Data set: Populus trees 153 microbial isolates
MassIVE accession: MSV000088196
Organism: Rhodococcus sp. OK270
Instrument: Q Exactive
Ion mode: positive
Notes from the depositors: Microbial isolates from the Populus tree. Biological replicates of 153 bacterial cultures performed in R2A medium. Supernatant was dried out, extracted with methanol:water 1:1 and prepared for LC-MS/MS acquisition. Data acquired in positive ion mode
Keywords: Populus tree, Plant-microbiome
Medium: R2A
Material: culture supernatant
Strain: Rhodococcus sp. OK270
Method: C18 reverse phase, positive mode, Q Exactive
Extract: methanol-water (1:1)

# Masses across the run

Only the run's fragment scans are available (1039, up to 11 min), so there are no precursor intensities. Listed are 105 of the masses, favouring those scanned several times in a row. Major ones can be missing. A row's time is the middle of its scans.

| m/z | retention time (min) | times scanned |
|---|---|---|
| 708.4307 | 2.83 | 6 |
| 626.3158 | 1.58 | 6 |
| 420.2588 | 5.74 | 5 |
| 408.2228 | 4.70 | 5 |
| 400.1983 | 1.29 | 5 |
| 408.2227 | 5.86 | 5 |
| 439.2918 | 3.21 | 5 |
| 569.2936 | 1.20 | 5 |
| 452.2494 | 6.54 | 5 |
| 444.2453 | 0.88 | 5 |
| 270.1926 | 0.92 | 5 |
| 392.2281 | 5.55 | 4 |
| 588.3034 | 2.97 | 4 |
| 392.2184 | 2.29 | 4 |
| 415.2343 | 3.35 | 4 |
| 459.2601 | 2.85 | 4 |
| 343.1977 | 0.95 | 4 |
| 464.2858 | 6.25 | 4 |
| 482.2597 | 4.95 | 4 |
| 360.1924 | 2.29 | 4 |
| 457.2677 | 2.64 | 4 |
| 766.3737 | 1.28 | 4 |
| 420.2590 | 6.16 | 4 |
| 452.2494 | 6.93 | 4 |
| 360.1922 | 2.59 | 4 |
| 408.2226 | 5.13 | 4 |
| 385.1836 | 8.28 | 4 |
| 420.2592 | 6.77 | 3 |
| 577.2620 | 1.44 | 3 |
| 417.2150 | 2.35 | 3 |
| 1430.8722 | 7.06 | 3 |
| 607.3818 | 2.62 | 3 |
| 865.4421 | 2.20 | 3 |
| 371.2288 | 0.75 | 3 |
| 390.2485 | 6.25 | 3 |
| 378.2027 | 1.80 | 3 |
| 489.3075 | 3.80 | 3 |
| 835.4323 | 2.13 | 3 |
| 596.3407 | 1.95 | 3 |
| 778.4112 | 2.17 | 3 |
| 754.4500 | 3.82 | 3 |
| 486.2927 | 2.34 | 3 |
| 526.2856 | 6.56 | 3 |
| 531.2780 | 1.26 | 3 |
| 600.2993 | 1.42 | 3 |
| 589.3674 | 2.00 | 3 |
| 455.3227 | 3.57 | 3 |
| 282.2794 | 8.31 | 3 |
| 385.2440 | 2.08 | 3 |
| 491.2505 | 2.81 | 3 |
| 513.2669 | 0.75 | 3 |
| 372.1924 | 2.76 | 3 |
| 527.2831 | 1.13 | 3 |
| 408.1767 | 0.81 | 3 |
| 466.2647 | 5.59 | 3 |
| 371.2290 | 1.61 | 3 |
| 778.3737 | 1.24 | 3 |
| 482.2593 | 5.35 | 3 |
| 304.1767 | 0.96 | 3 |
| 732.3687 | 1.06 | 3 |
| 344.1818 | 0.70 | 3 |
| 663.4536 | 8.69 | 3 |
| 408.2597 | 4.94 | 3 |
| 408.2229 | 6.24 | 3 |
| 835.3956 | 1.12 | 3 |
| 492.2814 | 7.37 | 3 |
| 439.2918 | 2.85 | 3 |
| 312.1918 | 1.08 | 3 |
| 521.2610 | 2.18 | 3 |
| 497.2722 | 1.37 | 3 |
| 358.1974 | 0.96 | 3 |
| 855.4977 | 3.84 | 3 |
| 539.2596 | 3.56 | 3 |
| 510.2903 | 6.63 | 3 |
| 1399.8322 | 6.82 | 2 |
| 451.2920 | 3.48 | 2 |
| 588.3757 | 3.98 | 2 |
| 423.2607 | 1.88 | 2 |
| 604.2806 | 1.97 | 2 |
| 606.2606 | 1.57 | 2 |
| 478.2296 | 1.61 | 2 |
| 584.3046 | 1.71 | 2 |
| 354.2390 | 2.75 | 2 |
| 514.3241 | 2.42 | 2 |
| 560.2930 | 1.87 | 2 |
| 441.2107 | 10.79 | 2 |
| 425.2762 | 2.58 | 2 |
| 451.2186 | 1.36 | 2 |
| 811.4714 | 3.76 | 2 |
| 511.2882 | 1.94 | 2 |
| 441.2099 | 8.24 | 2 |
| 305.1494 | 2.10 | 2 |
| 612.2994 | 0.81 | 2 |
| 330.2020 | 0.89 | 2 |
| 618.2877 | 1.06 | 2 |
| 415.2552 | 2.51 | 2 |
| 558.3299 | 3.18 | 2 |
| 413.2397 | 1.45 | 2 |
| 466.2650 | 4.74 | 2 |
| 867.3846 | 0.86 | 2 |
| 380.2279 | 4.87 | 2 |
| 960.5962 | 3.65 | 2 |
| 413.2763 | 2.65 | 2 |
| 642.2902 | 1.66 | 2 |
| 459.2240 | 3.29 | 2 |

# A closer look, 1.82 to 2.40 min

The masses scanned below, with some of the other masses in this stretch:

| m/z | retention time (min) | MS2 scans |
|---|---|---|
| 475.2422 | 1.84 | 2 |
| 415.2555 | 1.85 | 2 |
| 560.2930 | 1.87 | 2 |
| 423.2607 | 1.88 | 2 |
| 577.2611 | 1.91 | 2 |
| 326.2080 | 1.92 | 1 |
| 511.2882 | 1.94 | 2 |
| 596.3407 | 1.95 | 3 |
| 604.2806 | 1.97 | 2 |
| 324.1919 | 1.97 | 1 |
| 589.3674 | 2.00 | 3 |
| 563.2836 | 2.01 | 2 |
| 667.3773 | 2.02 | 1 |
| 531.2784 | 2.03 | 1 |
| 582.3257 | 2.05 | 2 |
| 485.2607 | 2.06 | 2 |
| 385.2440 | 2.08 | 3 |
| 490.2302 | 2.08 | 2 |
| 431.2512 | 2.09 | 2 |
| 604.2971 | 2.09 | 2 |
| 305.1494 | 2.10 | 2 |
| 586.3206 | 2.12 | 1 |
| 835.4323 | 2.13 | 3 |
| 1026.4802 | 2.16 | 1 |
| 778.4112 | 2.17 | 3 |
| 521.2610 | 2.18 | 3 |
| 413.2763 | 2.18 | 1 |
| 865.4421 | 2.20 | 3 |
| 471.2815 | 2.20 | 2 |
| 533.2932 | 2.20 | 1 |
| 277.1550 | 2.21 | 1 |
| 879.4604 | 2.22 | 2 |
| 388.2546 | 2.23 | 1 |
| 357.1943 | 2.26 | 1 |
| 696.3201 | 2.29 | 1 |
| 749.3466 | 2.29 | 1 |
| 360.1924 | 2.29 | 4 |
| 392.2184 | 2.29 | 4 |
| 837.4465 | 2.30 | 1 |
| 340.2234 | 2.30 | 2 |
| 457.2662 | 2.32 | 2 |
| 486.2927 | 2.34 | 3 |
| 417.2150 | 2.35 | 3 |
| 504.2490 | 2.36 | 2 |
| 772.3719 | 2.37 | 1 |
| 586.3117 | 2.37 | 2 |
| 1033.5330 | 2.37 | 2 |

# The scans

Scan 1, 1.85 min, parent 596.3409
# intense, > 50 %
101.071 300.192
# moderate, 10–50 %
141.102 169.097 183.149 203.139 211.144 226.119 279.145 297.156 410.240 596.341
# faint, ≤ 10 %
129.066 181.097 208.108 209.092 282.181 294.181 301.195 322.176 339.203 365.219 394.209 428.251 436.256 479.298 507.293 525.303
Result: Fragments: 300.192 C14H26N3O4+, 101.071 C4H9N2O+. C27H46N7O8+; most likely C27H45N7O8 as [M+H]+. No structure assigned. Confidence 0.99. Likely class: Polypeptides.

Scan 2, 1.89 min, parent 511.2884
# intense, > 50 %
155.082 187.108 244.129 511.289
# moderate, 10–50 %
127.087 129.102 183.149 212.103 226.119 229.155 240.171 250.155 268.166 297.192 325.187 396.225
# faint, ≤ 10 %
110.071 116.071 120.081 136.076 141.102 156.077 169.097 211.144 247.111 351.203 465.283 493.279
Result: Assigned ions: 325.187 C15H25N4O4+, 297.192 C14H25N4O3+, 244.129 C10H18N3O4+, 187.108 C8H15N2O3+, 155.082 C7H11N2O2+, 127.087 C6H11N2O+. C23H39N6O7+; most likely C23H38N6O7 as [M+H]+. No structure assigned. Confidence 0.98.

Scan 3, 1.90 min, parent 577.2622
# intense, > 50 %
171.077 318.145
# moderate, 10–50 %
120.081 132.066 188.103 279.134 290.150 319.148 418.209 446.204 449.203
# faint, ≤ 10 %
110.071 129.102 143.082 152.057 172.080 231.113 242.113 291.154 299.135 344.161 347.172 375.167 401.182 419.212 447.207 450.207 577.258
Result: Assigned ions: 449.203 C21H29N4O7+, 318.145 C16H20N3O4+, 188.103 C7H14N3O3+, 171.077 C7H11N2O3+. C26H37N6O9+; most likely C26H36N6O9 as [M+H]+. No structure assigned. Confidence 0.97.

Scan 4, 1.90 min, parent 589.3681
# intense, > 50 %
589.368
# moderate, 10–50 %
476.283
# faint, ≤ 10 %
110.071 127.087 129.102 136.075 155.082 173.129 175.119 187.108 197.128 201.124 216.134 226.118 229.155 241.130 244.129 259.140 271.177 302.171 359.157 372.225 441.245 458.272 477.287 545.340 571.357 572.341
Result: Assigned product ions: 476.283 C19H38N7O7+, 372.225 C16H30N5O5+, 241.130 C10H17N4O3+, 187.108 C8H15N2O3+. C25H49N8O8+; most likely C25H48N8O8 as [M+H]+. No structure assigned. Confidence 0.96.

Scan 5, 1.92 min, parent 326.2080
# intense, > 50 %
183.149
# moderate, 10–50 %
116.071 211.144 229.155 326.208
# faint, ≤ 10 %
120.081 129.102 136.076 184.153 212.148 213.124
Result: Peaks explained: 211.144 C11H19N2O2+, 183.149 C10H19N2O+. C16H28N3O4+; most likely C16H27N3O4 as [M+H]+. No structure assigned. Confidence 0.98.
Chance of each structure for C16H27N3O4 [M+H]+: Pro-Ile-Pro, CCC(C)C(NC(=O)C1CCCN1)C(=O)N1CCCC1C(=O)O, p=47%; Pro-Leu-Pro, CC(C)CC(NC(=O)C1CCCN1)C(=O)N1CCCC1C(=O)O, p=14%; not listed, p=39%

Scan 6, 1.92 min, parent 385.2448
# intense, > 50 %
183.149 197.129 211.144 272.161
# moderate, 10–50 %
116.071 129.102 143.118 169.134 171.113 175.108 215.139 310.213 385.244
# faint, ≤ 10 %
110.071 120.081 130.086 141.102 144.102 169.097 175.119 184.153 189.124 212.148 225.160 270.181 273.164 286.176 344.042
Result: Fragment formulas: 272.161 C12H22N3O4+, 211.144 C11H19N2O2+, 197.129 C10H17N2O2+, 183.149 C10H19N2O+. C18H33N4O5+; most likely C18H32N4O5 as [M+H]+. No structure assigned. Confidence 1.00. Likely class: Polypeptides.

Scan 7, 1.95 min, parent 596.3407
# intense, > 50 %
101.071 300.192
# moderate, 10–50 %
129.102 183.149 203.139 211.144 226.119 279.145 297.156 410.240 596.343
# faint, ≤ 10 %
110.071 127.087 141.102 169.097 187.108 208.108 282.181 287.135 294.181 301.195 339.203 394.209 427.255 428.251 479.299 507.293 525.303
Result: Assigned product ions: 300.192 C14H26N3O4+, 211.144 C11H19N2O2+, 203.139 C9H19N2O3+, 101.071 C4H9N2O+. C27H46N7O8+; most likely C27H45N7O8 as [M+H]+. No structure assigned. Confidence 0.99. Likely class: Polypeptides.

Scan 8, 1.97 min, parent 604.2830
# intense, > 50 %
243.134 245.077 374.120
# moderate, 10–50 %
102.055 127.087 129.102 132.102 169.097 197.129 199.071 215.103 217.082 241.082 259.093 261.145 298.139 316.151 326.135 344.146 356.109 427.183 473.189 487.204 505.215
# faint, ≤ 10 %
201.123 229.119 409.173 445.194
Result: Assigned ions: 374.120 C14H20N3O9+, 344.146 C14H22N3O7+, 316.151 C13H22N3O6+, 245.077 C9H13N2O6+, 243.134 C11H19N2O4+, 215.103 C9H15N2O4+. C25H42N5O12+; most likely C25H41N5O12 as [M+H]+. No structure assigned. Confidence 1.00.

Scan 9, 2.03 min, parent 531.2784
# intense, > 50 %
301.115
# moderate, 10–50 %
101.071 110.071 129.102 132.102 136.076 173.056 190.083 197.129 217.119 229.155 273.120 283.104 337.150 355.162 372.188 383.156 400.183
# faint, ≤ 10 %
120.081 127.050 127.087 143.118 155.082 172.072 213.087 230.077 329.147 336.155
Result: Fragments: 372.188 C15H26N5O6+, 355.162 C15H23N4O6+, 301.115 C11H17N4O6+. C22H39N6O9+; most likely C22H38N6O9 as [M+H]+. No structure assigned. Confidence 0.90.

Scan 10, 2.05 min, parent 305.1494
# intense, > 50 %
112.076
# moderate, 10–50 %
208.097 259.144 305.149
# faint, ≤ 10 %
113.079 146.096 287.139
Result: Assigned product ions: 259.144 C15H19N2O2+, 208.097 C11H14NO3+, 112.076 C6H10NO+. C16H21N2O4+; most likely C16H20N2O4 as [M+H]+. No structure assigned. Confidence 0.97. Likely class: Carboxylic acids and derivatives.
Chance of each structure for C16H20N2O4 [M+H]+: CC(=O)N1CCCC1C(=O)NC(Cc1ccccc1)C(=O)O, p=23%; CC(=O)NC(Cc1ccccc1)C(=O)N1CCCC1C(=O)O, p=4%; not listed, p=73%

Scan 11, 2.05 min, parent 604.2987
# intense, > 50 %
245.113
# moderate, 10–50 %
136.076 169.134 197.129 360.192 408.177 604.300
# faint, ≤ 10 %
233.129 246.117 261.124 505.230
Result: Peaks explained: 408.177 C19H26N3O7+, 360.192 C19H26N3O4+, 245.113 C10H17N2O5+, 197.129 C10H17N2O2+, 169.134 C9H17N2O+, 136.076 C8H10NO+. C29H42N5O9+; most likely C29H41N5O9 as [M+H]+. No structure assigned. Confidence 1.00. Likely class: Polypeptides.
Chance of each structure for C29H41N5O9 [M+H]+: CC(C)C(N)C(=O)N1CCCC1C(=O)NC(Cc1ccc(O)cc1)C(=O)N1CCCC1C(=O)NC(CCC(=O)O)C(=O)O (in silico), p=22%; not listed, p=78%

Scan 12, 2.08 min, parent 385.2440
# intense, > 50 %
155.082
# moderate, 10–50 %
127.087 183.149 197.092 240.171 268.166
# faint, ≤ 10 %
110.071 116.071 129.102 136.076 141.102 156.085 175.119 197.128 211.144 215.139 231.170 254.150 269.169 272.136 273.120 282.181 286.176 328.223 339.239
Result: Peaks explained: 155.082 C7H11N2O2+, 127.087 C6H11N2O+. C18H33N4O5+; most likely C18H32N4O5 as [M+H]+. No structure assigned. Confidence 1.00. Likely class: Polypeptides.

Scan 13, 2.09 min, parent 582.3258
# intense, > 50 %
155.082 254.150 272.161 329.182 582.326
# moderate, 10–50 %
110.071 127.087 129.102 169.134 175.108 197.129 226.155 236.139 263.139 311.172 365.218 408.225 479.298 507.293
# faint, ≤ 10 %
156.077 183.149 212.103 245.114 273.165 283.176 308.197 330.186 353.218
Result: C26H44N7O8+; most likely C26H43N7O8 as [M+H]+. No structure assigned. Confidence 0.92. Likely class: Polypeptides.

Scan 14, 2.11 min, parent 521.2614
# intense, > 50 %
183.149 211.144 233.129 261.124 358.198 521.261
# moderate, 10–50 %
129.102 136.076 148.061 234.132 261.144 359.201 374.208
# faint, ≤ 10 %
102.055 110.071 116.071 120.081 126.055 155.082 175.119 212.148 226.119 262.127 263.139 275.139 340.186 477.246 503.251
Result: Fragment formulas: 358.198 C16H28N3O6+, 261.124 C14H17N2O3+, 233.129 C13H17N2O2+. C25H37N4O8+; most likely C25H36N4O8 as [M+H]+. No structure assigned. Confidence 1.00. Likely class: Polypeptides.

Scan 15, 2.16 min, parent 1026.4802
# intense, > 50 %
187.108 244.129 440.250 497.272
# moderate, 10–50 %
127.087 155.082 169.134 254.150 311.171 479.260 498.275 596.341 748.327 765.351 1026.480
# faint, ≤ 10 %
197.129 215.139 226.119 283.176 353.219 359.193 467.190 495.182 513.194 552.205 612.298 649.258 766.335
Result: Fragments with one fitting formula: 169.134 C9H17N2O+, 155.082 C7H11N2O2+, 127.087 C6H11N2O+.

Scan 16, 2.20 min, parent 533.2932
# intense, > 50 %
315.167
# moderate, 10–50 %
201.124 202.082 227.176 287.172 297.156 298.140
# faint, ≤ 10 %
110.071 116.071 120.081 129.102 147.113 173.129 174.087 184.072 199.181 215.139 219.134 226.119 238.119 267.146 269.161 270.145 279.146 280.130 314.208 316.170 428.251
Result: Assigned ions: 297.156 C13H21N4O4+, 287.172 C12H23N4O4+, 202.082 C7H12N3O4+, 201.124 C9H17N2O3+. C22H41N6O9+; most likely C22H40N6O9 as [M+H]+. No structure assigned. Confidence 1.00.

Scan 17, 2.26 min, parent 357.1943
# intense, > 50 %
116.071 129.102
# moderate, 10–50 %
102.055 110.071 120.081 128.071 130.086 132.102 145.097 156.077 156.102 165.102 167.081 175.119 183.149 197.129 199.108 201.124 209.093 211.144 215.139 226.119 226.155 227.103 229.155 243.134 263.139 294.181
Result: Candidate ion formulas, none certain: C17H30N2O4P+ 0.23. Fragments with one fitting formula: 167.081 C8H11N2O2+, 132.102 C6H14NO2+, 120.081 C8H10N+, 116.071 C5H10NO2+, 110.071 C5H8N3+.

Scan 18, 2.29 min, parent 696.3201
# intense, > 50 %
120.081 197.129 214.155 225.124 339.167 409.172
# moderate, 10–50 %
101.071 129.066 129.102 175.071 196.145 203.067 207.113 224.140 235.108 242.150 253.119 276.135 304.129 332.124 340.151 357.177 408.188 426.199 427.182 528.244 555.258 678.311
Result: Assigned product ions: 214.155 C10H20N3O2+, 120.081 C8H10N+. C30H46N7O12+; most likely C30H45N7O12 as [M+H]+. No structure assigned. Confidence 0.96.

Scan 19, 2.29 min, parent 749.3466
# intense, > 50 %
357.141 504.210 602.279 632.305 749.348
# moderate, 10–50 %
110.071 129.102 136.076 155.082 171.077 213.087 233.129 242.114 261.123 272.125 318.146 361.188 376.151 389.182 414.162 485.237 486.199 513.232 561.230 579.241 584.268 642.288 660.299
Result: Fragment formulas: 632.305 C29H42N7O9+, 602.279 C24H40N7O11+, 242.114 C10H16N3O4+. C33H49N8O12+; most likely C33H48N8O12 as [M+H]+. No structure assigned. Confidence 0.87.

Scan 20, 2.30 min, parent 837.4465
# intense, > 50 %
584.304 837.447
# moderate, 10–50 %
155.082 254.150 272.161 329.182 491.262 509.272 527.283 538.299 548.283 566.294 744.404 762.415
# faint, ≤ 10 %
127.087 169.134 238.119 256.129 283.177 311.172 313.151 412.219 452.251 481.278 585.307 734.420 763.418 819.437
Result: Precursor loses H2O to 819.437, C2H5NO2 to 762.415. Fragments with one fitting formula: 169.134 C9H17N2O+, 155.082 C7H11N2O2+, 127.087 C6H11N2O+.

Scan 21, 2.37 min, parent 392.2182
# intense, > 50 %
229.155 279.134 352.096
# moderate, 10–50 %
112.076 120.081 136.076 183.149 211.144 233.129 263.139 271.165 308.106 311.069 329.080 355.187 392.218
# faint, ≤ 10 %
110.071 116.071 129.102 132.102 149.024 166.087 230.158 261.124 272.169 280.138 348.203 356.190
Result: Peaks explained: 279.134 C14H19N2O4+, 271.165 C13H23N2O4+, 229.155 C11H21N2O3+, 120.081 C8H10N+. The ion is C20H30N3O5+. Confidence 0.99.

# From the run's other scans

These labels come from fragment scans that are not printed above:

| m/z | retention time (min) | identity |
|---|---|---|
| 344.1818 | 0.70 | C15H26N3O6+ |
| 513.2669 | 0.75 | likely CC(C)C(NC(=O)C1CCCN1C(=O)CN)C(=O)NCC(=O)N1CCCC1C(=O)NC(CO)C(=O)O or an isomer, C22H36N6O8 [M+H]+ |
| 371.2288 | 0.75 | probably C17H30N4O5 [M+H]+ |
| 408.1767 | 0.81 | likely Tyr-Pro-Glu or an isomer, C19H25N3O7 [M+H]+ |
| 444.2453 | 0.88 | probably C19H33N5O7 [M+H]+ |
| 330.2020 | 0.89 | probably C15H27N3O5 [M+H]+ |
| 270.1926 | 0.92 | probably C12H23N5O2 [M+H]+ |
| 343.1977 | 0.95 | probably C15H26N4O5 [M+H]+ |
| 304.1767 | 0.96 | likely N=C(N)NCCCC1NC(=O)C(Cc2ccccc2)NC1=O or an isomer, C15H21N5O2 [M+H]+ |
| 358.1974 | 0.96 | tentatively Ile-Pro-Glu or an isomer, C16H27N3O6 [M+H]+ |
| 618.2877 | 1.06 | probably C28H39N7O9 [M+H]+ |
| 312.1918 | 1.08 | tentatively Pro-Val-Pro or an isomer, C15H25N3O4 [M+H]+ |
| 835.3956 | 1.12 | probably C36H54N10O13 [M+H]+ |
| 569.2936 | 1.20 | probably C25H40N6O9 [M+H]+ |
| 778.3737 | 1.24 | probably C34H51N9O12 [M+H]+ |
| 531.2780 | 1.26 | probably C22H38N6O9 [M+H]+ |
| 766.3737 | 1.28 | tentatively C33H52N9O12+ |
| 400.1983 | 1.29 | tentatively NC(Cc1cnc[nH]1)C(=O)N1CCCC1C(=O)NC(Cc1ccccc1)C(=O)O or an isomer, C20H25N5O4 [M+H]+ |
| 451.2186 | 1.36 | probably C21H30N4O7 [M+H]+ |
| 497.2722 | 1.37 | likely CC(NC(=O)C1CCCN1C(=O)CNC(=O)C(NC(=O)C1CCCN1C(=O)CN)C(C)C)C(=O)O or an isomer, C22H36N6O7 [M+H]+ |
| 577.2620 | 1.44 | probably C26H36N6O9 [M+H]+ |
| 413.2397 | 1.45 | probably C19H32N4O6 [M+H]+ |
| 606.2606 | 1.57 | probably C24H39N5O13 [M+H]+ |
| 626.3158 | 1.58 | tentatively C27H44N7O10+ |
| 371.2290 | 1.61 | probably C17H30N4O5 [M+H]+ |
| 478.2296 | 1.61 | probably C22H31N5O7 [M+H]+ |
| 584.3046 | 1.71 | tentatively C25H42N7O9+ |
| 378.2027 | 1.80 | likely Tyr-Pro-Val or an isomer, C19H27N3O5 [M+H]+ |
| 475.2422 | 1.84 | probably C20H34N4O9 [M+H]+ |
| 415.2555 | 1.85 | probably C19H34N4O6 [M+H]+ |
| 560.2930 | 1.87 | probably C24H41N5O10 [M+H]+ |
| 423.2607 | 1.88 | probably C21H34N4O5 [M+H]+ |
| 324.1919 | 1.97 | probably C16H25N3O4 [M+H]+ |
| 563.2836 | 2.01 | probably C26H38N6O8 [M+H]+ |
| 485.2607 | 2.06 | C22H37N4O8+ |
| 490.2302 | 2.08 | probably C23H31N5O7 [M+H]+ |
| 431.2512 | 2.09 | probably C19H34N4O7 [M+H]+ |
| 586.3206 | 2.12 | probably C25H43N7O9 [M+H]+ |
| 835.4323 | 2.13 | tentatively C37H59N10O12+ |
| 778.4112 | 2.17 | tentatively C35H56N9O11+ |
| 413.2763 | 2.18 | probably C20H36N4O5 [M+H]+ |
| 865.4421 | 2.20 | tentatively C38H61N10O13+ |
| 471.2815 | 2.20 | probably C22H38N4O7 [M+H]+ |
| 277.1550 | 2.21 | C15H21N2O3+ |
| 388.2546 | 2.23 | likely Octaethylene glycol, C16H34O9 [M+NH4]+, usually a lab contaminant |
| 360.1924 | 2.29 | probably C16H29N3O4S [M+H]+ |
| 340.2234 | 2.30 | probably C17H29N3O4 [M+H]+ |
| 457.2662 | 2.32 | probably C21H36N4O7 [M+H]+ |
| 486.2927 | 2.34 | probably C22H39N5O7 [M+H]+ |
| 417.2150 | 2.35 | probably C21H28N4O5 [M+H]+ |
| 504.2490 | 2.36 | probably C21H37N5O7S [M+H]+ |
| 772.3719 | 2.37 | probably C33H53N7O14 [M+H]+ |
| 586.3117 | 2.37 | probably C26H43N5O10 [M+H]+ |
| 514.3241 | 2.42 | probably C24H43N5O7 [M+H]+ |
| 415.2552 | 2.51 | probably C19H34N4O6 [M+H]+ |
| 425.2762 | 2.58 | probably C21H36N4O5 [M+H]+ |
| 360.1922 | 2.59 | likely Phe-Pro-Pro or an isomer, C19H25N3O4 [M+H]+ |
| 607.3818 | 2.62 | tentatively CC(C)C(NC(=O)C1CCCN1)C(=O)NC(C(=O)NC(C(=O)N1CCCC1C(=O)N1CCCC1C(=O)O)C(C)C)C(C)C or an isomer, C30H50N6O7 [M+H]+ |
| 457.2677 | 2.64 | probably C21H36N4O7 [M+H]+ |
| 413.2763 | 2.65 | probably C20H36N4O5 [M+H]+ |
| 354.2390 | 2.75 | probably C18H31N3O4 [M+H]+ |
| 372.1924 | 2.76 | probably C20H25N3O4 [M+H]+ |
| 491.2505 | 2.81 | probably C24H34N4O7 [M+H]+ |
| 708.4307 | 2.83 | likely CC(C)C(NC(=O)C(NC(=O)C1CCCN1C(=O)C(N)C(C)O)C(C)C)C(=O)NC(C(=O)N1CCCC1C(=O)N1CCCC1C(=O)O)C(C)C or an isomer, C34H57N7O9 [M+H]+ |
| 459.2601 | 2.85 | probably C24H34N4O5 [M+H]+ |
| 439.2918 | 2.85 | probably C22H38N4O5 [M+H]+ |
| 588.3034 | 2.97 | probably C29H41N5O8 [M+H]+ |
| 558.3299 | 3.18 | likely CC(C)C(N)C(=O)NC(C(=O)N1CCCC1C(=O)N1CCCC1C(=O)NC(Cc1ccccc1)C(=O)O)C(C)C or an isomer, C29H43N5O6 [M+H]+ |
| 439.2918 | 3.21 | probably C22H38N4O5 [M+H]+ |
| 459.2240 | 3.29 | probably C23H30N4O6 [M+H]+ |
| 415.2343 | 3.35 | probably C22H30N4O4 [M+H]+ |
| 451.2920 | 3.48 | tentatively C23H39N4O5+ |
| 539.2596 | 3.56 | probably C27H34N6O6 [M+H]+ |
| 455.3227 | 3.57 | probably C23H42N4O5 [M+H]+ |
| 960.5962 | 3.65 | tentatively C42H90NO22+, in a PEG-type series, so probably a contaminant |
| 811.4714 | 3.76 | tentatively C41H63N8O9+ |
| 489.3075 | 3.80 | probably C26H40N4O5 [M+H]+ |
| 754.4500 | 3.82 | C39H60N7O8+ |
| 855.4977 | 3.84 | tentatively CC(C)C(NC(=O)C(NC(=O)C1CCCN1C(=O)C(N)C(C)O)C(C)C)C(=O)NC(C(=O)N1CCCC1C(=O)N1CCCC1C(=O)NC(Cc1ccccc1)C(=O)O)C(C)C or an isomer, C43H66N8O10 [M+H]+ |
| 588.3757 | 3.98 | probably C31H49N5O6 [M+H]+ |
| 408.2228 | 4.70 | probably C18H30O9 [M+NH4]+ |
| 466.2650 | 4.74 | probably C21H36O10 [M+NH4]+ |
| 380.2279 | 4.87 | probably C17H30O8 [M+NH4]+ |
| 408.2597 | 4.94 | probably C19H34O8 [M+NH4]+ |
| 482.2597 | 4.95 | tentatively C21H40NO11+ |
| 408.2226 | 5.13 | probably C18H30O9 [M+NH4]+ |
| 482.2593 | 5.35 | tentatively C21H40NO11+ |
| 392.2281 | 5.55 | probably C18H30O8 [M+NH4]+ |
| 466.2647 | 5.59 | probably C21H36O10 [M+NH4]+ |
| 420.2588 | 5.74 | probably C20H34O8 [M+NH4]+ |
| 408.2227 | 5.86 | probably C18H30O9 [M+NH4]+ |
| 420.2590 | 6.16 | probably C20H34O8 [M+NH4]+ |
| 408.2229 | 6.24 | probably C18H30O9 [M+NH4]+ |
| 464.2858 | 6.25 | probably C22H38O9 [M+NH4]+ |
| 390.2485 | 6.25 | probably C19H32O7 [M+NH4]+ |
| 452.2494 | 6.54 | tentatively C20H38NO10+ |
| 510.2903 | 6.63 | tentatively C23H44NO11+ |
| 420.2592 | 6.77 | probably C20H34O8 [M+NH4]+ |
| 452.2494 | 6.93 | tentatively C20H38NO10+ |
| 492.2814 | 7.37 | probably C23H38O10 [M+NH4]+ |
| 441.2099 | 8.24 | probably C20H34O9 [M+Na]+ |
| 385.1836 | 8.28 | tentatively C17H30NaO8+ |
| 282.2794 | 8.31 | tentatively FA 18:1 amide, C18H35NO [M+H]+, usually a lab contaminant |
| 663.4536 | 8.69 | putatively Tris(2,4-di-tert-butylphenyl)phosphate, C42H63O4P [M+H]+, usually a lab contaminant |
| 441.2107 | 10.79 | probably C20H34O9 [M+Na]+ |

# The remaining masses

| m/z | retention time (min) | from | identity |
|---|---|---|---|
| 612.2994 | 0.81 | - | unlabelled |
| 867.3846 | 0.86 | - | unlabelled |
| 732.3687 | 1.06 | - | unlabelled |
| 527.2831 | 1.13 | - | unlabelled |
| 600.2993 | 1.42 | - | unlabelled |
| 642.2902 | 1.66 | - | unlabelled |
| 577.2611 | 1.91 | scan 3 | probably C26H36N6O9 [M+H]+ |
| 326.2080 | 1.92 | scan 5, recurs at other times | probably C16H27N3O4 [M+H]+ (perhaps background, or a peak's tail) |
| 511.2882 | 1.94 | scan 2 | probably C23H38N6O7 [M+H]+ |
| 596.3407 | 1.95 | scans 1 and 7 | probably C27H45N7O8 [M+H]+ |
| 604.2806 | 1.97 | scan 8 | probably C25H41N5O12 [M+H]+ |
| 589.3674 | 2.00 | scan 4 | probably C25H48N8O8 [M+H]+ |
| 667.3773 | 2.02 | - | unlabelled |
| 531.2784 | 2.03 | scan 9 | probably C22H38N6O9 [M+H]+ |
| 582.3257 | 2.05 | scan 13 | probably C26H43N7O8 [M+H]+ |
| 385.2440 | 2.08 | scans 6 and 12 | probably C18H32N4O5 [M+H]+ |
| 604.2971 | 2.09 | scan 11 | probably C29H41N5O9 [M+H]+ |
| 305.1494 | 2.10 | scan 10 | probably C16H20N2O4 [M+H]+ |
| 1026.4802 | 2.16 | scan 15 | unlabelled |
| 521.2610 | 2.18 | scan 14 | probably C25H36N4O8 [M+H]+ |
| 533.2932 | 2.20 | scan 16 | probably C22H40N6O9 [M+H]+ |
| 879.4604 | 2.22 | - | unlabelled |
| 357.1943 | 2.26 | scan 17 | unlabelled |
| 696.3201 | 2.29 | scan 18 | probably C30H45N7O12 [M+H]+ |
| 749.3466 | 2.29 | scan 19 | probably C33H48N8O12 [M+H]+ |
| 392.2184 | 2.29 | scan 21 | C20H30N3O5+ |
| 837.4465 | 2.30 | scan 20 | unlabelled |
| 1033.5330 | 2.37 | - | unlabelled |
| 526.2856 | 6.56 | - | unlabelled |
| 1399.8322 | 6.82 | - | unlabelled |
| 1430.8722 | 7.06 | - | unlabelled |